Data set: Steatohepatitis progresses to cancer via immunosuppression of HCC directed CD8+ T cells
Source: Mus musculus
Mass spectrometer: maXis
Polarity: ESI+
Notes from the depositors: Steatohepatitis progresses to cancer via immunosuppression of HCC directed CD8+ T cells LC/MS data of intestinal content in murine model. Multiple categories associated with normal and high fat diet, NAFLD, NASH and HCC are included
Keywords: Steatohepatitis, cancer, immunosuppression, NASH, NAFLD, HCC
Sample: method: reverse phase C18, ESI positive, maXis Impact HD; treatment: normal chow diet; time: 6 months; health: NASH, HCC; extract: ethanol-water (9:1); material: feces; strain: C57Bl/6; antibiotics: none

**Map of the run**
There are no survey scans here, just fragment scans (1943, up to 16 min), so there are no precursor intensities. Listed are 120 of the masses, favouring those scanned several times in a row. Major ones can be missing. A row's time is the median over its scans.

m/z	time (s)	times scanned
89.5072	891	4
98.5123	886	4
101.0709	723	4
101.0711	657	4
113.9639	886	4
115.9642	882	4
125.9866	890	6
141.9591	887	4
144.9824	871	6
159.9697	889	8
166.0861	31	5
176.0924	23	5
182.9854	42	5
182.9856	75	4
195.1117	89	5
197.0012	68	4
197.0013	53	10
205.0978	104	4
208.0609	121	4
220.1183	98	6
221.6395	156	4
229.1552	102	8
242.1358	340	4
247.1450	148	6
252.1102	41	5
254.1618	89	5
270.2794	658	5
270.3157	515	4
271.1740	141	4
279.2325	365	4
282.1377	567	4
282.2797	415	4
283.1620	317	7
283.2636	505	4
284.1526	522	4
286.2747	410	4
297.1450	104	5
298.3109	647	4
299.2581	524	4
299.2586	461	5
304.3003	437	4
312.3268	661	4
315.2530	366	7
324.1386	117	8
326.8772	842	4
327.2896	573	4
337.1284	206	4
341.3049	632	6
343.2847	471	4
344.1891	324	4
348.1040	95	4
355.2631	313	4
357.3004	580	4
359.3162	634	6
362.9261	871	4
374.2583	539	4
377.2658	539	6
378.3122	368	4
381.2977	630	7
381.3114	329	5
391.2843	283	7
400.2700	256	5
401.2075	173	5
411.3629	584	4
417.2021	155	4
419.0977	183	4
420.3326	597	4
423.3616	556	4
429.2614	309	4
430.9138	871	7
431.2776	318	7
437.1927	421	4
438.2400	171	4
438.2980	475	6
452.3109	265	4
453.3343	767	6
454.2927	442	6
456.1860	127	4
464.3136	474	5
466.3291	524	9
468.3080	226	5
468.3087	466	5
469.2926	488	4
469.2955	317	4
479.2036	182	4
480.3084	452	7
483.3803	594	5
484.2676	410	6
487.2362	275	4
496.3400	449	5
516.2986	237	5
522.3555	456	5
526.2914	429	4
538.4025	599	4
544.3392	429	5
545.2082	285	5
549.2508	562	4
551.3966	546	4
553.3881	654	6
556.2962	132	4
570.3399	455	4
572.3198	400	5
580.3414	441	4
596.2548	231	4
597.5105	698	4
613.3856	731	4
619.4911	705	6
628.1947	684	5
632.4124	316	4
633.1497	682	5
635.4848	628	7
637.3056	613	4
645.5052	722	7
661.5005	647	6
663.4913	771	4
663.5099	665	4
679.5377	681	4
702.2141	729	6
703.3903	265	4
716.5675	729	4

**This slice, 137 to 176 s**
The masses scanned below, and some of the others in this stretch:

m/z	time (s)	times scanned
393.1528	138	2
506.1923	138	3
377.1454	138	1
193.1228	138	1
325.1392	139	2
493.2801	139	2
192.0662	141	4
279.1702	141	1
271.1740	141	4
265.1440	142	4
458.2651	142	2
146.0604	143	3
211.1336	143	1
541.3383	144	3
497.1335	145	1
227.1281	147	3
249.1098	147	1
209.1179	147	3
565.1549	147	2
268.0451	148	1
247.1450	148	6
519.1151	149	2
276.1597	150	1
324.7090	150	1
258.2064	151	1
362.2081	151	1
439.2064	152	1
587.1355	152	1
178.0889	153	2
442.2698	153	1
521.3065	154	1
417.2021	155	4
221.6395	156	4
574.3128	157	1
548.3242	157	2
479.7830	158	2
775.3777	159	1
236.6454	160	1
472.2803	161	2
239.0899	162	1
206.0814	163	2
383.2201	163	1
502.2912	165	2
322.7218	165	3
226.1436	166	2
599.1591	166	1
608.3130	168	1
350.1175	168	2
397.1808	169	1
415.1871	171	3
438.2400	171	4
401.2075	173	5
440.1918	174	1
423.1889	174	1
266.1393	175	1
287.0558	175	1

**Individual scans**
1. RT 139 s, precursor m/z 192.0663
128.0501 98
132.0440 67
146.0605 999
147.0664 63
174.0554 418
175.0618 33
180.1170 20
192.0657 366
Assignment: [M+H]+ of C10H9NO3, probably (2-oxo-2,3-dihydro-1H-indol-3-yl)acetic acid, O=C(O)CC1C(O)=Nc2ccccc21. Class: Indoles and derivatives.
Annotated peaks:
- 192.0657 C10H10NO3+ precursor
- 174.0554 C10H8NO2+ (loss of H2O)
- 146.0605 C9H8NO+ (loss of CH2O2)
- 132.0440 C8H6NO+ from *C1C(O)=Nc2ccccc21
- 128.0501 C9H6N+ (loss of CH2O2 + H2O)
Ranked candidates for C10H9NO3 [M+H]+:
- (2-oxo-2,3-dihydro-1H-indol-3-yl)acetic acid, O=C(O)CC1C(O)=Nc2ccccc21 0.78
- 4-hydroxy-1,2-dihydroquinoline-2-carboxylic acid, O=C(O)C1C=C(O)c2ccccc2N1 0.03
- other 0.19

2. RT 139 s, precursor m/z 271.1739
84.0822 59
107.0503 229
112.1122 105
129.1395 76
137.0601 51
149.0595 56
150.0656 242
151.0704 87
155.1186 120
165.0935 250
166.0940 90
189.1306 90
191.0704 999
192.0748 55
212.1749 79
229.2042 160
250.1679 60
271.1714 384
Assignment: Low-mass fragments fit 129.1395 C7H17N2+, 112.1122 C7H14N+, 84.0822 C5H10N+.

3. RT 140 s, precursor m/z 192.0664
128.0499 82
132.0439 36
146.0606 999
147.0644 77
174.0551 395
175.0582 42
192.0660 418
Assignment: [M+H]+ of C10H9NO3, probably (2-oxo-2,3-dihydro-1H-indol-3-yl)acetic acid, O=C(O)CC1C(O)=Nc2ccccc21. Class: Indoles and derivatives.
Annotated peaks:
- 192.0660 C10H10NO3+ precursor
- 174.0551 C10H8NO2+ (loss of H2O)
- 146.0606 C9H8NO+ (loss of CH2O2)
- 128.0499 C9H6N+ (loss of CH2O2 + H2O)
Ranked candidates for C10H9NO3 [M+H]+:
- (2-oxo-2,3-dihydro-1H-indol-3-yl)acetic acid, O=C(O)CC1C(O)=Nc2ccccc21 0.78
- 4-hydroxy-1,2-dihydroquinoline-2-carboxylic acid, O=C(O)C1C=C(O)c2ccccc2N1 0.03
- other 0.19

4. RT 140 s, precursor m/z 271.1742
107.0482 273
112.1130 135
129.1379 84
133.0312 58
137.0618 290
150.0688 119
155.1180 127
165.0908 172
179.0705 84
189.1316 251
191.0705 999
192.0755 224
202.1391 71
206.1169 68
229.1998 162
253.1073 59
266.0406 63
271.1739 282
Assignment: Low-mass fragments fit 129.1379 C7H17N2+, 112.1130 C7H14N+.

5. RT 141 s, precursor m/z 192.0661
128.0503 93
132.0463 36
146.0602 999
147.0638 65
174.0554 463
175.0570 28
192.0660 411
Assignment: [M+H]+ of C10H9NO3, probably (2-oxo-2,3-dihydro-1H-indol-3-yl)acetic acid, O=C(O)CC1C(O)=Nc2ccccc21. Class: Indoles and derivatives.
Annotated peaks:
- 192.0660 C10H10NO3+ precursor
- 174.0554 C10H8NO2+ (loss of H2O)
- 146.0602 C9H8NO+ (loss of CH2O2)
- 128.0503 C9H6N+ (loss of CH2O2 + H2O)
Ranked candidates for C10H9NO3 [M+H]+:
- (2-oxo-2,3-dihydro-1H-indol-3-yl)acetic acid, O=C(O)CC1C(O)=Nc2ccccc21 0.78
- 4-hydroxy-1,2-dihydroquinoline-2-carboxylic acid, O=C(O)C1C=C(O)c2ccccc2N1 0.03
- other 0.19

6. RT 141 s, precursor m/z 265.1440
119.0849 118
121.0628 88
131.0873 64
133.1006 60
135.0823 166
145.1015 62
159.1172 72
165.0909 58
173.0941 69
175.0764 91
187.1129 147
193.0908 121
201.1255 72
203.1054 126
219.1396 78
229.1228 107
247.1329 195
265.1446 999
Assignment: Neutral losses: H2O to 247.1329, 2 H2O to 229.1228, CH2O2 to 219.1396, C6H10O4 to 119.0849. Low-mass fragments fit 159.1172 C12H15+, 145.1015 C11H13+.

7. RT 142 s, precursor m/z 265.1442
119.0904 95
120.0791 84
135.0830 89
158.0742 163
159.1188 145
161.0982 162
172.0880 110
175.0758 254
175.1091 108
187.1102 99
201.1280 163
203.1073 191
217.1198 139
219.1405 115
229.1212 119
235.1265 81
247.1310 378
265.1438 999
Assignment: Neutral losses: 2 H2O to 229.1212, CH2O2 to 219.1405, CH2O2 + H2O to 201.1280. Candidate ion formulas, none certain: C15H21O4+ 0.92. If C15H21O4+: peaks explained: 247.1310 C15H19O3+, 229.1212 C15H17O2+, 203.1073 C13H15O2+, 201.1280 C14H17O+, 187.1102 C13H15O+, 175.0758 C11H11O2+.

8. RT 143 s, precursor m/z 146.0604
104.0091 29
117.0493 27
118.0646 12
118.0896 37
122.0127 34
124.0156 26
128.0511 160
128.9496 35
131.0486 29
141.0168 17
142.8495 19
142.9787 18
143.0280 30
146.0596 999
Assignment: Tentative composition C9H8NO+. May be an in-source fragment.

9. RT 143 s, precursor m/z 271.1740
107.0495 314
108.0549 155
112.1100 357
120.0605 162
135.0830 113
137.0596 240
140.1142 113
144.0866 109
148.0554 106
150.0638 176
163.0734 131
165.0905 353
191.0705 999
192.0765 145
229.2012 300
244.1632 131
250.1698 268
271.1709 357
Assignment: Neutral losses: HCN to 244.1632.

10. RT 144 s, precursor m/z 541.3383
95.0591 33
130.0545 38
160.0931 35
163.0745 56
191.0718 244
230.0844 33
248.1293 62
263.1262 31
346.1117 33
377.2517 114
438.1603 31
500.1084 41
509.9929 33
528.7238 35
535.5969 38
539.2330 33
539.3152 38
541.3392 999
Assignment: Ion C30H45N4O5+, likely [M+H]+ of C30H44N4O5; structure open. This scan alone may not settle the call.
Annotated peaks:
- 541.3392 C30H45N4O5+ precursor
- 377.2517 C20H33N4O3+
- 248.1293 C14H18NO3+
- 191.0718 C11H11O3+
- 163.0745 C10H11O2+
- 95.0591 C5H7N2+

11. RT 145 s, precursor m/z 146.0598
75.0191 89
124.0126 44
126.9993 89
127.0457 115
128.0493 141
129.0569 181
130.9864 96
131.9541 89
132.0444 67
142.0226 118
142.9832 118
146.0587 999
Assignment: The ion is C9H8NO+. May be an in-source fragment.

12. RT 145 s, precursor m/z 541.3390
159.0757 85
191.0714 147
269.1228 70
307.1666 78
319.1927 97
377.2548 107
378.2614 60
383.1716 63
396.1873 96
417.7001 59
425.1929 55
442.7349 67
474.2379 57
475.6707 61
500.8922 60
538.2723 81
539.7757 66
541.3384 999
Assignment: Ion C30H45N4O5+, likely [M+H]+ of C30H44N4O5; structure open. This scan alone may not settle the call.
Annotated peaks:
- 541.3384 C30H45N4O5+ precursor
- 396.1873 C22H26N3O4+
- 383.1716 C20H23N4O4+
- 378.2614 C22H36NO4+
- 269.1228 C11H17N4O4+
- 191.0714 C11H11O3+
- 159.0757 C6H11N2O3+

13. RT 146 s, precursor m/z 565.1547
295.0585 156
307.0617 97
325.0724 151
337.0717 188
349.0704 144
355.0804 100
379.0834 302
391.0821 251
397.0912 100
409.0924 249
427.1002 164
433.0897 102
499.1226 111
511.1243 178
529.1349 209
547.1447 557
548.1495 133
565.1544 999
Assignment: Neutral formula C26H28O14 ([M+H]+); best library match Isoschaftoside, SMILES O=c1cc(-c2ccc(O)cc2)oc2c(C3OC(CO)C(O)C(O)C3O)c(O)c(C3OCC(O)C(O)C3O)c(O)c12. (Phenylpropanoids and polyketides / Flavonoids).
Annotated peaks:
- 565.1544 C26H29O14+ precursor
- 547.1447 C26H27O13+ (loss of H2O)
- 529.1349 C26H25O12+ (loss of 2 H2O)
- 511.1243 C26H23O11+ (loss of 3 H2O)
- 499.1226 C25H23O11+
- 433.0897 C24H17O8+
- 427.1002 C22H19O9+
- 397.0912 C21H17O8+
- 379.0834 C14H19O12+
- 355.0804 C19H15O7+
- 337.0717 C19H13O6+
- 325.0724 C18H13O6+
- 307.0617 C18H11O5+
- 295.0585 C17H11O5+

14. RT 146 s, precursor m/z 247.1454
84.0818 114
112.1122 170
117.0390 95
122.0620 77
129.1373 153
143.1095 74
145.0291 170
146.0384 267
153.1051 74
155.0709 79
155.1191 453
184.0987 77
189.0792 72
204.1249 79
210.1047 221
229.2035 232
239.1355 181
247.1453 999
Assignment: Low-mass fragments fit 155.1191 C8H15N2O+, 129.1373 C7H17N2+, 112.1122 C7H14N+, 84.0818 C5H10N+.

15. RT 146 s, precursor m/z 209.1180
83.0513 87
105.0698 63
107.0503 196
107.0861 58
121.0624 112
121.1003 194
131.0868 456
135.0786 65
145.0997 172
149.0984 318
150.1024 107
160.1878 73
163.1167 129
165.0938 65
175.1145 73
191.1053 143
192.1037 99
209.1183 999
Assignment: Tentatively 12-hydroxyjasmonic acid, O=C(O)CC1CCC(=O)C1CC=CCCO or a related isomer (C12H18O4, [M+H-H2O]+).
Annotated peaks:
- 209.1183 C12H17O3+ precursor
- 191.1053 C12H15O2+ (loss of H2O)
- 145.0997 C11H13+ (loss of CH2O2 + H2O)
- 131.0868 C10H11+ (loss of C2H6O3)
- 121.1003 C9H13+ (loss of C3H4O3)
- 107.0861 C8H11+
- 107.0503 C7H7O+
- 105.0698 C8H9+
Ranked candidates for C12H18O4 [M+H-H2O]+:
- 12-hydroxyjasmonic acid, O=C(O)CC1CCC(=O)C1CC=CCCO 0.22
- 4'-hydroxyjasmonic acid, CC(O)C=CCC1C(=O)CCC1CC(=O)O 0.06
- other 0.72

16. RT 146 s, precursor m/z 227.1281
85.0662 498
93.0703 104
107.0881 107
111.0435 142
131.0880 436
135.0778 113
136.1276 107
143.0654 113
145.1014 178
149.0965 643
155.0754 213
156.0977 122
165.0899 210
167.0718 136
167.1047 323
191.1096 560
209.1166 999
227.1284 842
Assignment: Comes out with scan 15, and together they fit one molecule, C12H18O4, as [M+H-H2O]+ there and [M+H]+ here. [M+H]+ of C12H18O4, probably 12-hydroxyjasmonic acid, O=C(O)CC1CCC(=O)C1CC=CCCO. This scan alone may not settle the call.
Annotated peaks:
- 227.1284 C12H19O4+ precursor
- 209.1166 C12H17O3+ (loss of H2O)
- 167.0718 C9H11O3+ (loss of C3H8O)
- 165.0899 C10H13O2+ (loss of C2H6O2)
- 149.0965 C10H13O+ (loss of C2H6O3)
- 145.1014 C11H13+
- 111.0435 C6H7O2+
- 93.0703 C7H9+
- 85.0662 C5H9O+ from *CC=CCCO
Ranked candidates for C12H18O4 [M+H]+:
- 12-hydroxyjasmonic acid, O=C(O)CC1CCC(=O)C1CC=CCCO 0.79
- 5-[2-(5-acetyloxolan-2-yl)ethyl]oxolan-2-one, CC(=O)C1CCC(CCC2CCC(=O)O2)O1 0.03
- other 0.18

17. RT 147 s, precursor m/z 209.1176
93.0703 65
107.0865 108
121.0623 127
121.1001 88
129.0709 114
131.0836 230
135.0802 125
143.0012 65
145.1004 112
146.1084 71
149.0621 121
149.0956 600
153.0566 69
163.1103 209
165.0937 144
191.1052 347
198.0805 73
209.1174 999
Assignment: Appears at about the same time as scan 16, and the two masses fit one molecule, C12H18O4, as [M+H]+ there and [M+H-H2O]+ here. That would make the ion C12H17O3+.
Annotated peaks:
- 209.1174 C12H17O3+ precursor
- 191.1052 C12H15O2+ (loss of H2O)
- 163.1103 C11H15O+ (loss of CH2O2)
- 149.0956 C10H13O+ (loss of C2H4O2)
- 145.1004 C11H13+ (loss of CH2O2 + H2O)
- 135.0802 C9H11O+ (loss of C3H6O2)
- 129.0709 C10H9+
- 121.1001 C9H13+ (loss of C3H4O3)
- 107.0865 C8H11+
- 93.0703 C7H9+

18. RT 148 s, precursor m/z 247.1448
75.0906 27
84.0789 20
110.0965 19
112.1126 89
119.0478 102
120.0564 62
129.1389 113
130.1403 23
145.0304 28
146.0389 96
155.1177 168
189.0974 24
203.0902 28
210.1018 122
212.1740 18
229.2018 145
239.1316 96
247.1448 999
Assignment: Low-mass fragments fit 112.1126 C7H14N+, 75.0906 C3H11N2+.

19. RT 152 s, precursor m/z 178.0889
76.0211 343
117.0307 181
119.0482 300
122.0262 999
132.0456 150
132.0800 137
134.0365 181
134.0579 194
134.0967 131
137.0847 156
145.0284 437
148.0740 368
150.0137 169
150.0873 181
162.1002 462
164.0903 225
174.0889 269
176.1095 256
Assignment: Neutral losses: C4H8 to 122.0262.

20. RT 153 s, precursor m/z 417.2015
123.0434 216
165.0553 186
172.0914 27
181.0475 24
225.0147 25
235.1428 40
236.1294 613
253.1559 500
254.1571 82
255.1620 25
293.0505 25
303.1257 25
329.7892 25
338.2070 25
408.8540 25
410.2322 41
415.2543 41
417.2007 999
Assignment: Ion C22H29N2O6+, likely [M+H]+ of C22H28N2O6; structure open.
Annotated peaks:
- 417.2007 C22H29N2O6+ precursor
- 236.1294 C13H18NO3+
- 235.1428 C13H19N2O2+
- 225.0147 C8H5N2O6+
- 165.0553 C9H9O3+
- 123.0434 C7H7O2+
Ranked candidates for C22H28N2O6 [M+H]+:
- O=C(CCc1ccc(O)c(O)c1)NCCCCNC(=O)CCc1ccc(O)c(O)c1 (in silico) 0.21
- O=C(CCc1ccc(O)cc1O)NCCCCNC(=O)CCc1ccc(O)cc1O 0.04
- other 0.75

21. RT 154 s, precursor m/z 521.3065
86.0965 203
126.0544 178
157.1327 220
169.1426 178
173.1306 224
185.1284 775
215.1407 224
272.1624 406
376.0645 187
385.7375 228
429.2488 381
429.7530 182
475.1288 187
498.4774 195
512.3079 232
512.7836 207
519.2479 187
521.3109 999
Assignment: Tentative composition C25H41N6O6+. Another ion of the same compound would help confirm this.
Annotated peaks:
- 521.3109 C25H41N6O6+ precursor
- 185.1284 C9H17N2O2+
- 173.1306 C13H17+
- 157.1327 C8H17N2O+
- 126.0544 C6H8NO2+
- 86.0965 C5H12N+

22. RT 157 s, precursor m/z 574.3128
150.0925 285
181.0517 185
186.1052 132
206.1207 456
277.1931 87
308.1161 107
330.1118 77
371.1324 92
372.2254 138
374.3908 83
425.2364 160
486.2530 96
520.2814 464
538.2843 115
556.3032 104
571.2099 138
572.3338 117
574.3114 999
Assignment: Neutral losses: H2O to 556.3032, 3 H2O to 520.2814.

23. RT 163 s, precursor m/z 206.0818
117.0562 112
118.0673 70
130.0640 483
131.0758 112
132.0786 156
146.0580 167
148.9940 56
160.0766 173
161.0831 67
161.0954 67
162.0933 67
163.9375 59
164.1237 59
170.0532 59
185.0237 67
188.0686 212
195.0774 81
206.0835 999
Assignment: [M+H]+ of C11H11NO3, probably Indolelactic acid, O=C(O)C(O)Cc1c[nH]c2ccccc12. Class: Indoles and derivatives.
Annotated peaks:
- 206.0835 C11H12NO3+ precursor
- 188.0686 C11H10NO2+ (loss of H2O)
- 160.0766 C10H10NO+ (loss of CH2O2)
- 130.0640 C9H8N+ indolylmethyl (quinolinium)
- 117.0562 C5H9O3+ (loss of C6H3N)
Ranked candidates for C11H11NO3 [M+H]+:
- Indolelactic acid, O=C(O)C(O)Cc1c[nH]c2ccccc12 0.83
- other 0.17

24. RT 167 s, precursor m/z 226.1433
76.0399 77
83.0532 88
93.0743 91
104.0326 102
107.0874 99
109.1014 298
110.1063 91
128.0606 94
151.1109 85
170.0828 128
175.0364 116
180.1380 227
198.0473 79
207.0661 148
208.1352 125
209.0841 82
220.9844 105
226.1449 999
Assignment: Tentative composition C12H20NO3+.

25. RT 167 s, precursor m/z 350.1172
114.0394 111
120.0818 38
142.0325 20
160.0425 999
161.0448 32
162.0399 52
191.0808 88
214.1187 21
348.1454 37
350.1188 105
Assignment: Ion C16H20N3O4S+, likely [M+H]+ of C16H19N3O4S; structure open.
Annotated peaks:
- 350.1188 C16H20N3O4S+ precursor
- 191.0808 C10H11N2O2+
- 160.0425 C6H10NO2S+

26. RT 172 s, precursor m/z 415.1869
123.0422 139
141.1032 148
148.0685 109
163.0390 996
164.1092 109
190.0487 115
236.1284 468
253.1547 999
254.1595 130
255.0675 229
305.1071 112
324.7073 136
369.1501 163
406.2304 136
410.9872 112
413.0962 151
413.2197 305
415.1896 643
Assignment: Tentative composition C22H27N2O6+.
Annotated peaks:
- 415.1896 C22H27N2O6+ precursor
- 255.0675 C15H11O4+
- 253.1547 C13H21N2O3+
- 236.1284 C13H18NO3+
- 190.0487 C10H8NO3+
- 163.0390 C9H7O3+
- 141.1032 C7H13N2O+
Ranked candidates for C22H26N2O6 [M+H]+:
- O=C(C=Cc1ccc(O)c(O)c1)NCCCCNC(=O)CCc1ccc(O)c(O)c1 (in silico) 0.11
- other 0.89

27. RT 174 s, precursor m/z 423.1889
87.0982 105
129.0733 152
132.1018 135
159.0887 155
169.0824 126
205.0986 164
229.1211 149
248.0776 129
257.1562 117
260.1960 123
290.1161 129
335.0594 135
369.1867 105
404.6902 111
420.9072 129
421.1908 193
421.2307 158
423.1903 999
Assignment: Ion C22H28N2NaO5+, likely [M+Na]+ of C22H28N2O5; structure open. Class: Phenols. Another ion of the same compound would help confirm this.
Annotated peaks:
- 423.1903 C22H28N2NaO5+ precursor
- 257.1562 C17H21O2+
- 159.0887 C8H12N2Na+
- 132.1018 C6H14NO2+

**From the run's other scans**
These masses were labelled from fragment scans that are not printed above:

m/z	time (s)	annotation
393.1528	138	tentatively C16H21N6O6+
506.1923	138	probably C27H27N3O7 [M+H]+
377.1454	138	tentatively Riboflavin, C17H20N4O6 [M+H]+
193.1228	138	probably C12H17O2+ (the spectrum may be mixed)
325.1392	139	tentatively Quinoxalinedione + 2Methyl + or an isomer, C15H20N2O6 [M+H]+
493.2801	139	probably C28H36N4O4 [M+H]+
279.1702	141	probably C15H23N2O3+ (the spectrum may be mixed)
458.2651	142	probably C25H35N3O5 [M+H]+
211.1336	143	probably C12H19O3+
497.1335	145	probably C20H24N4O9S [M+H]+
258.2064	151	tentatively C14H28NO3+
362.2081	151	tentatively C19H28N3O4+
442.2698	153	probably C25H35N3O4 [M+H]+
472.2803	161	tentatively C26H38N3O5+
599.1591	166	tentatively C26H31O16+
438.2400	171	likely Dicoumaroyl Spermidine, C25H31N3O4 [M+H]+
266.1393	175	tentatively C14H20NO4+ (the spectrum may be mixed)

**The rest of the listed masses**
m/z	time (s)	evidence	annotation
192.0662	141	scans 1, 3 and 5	likely (2-oxo-2,3-dihydro-1H-indol-3-yl)acetic acid, C10H9NO3 [M+H]+
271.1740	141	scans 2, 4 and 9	not assigned
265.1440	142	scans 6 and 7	not assigned
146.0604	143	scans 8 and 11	tentatively C9H8NO+
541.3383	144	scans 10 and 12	probably C30H44N4O5 [M+H]+
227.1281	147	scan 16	likely 12-hydroxyjasmonic acid, C12H18O4 [M+H]+
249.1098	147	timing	probably [M+Na]+ of the molecule that gives 227.1281 (likely 12-hydroxyjasmonic acid)
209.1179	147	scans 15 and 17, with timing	probably [M+H-H2O]+ of the molecule that gives 227.1281 (likely 12-hydroxyjasmonic acid)
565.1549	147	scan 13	putatively Isoschaftoside, C26H28O14 [M+H]+
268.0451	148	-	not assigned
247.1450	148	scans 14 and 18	not assigned
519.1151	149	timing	probably [M+Na]+ of the molecule that gives 497.1335 (C20H24N4O9S)
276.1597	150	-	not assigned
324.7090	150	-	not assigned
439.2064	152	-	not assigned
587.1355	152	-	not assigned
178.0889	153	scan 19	not assigned
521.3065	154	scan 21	tentatively C25H41N6O6+
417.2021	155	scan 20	probably C22H28N2O6 [M+H]+
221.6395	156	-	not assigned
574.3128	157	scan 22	not assigned
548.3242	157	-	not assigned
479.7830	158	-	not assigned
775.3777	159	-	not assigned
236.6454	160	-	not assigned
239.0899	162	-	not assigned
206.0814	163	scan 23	likely Indolelactic acid, C11H11NO3 [M+H]+
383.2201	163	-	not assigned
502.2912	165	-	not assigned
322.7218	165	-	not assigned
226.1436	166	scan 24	tentatively C12H20NO3+
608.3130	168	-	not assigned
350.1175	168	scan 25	probably C16H19N3O4S [M+H]+
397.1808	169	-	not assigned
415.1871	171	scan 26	tentatively C22H27N2O6+
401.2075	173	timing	probably [M+H]+ of the molecule that gives 423.1889 (C22H28N2O5)
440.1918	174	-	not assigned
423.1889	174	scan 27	probably C22H28N2O5 [M+Na]+
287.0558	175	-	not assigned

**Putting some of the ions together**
- At 145 s, 2 masses probably come from one molecule, C20H24N4O9S: 497.1335 [M+H]+ and 519.1151 [M+Na]+.
- At 147 s, 3 masses probably come from one molecule, likely 12-hydroxyjasmonic acid (C12H18O4): 227.1281 [M+H]+, 249.1098 [M+Na]+ and 209.1179 [M+H-H2O]+.
- At 174 s, 2 masses probably come from one molecule, C22H28N2O5: 423.1889 [M+Na]+ and 401.2075 [M+H]+.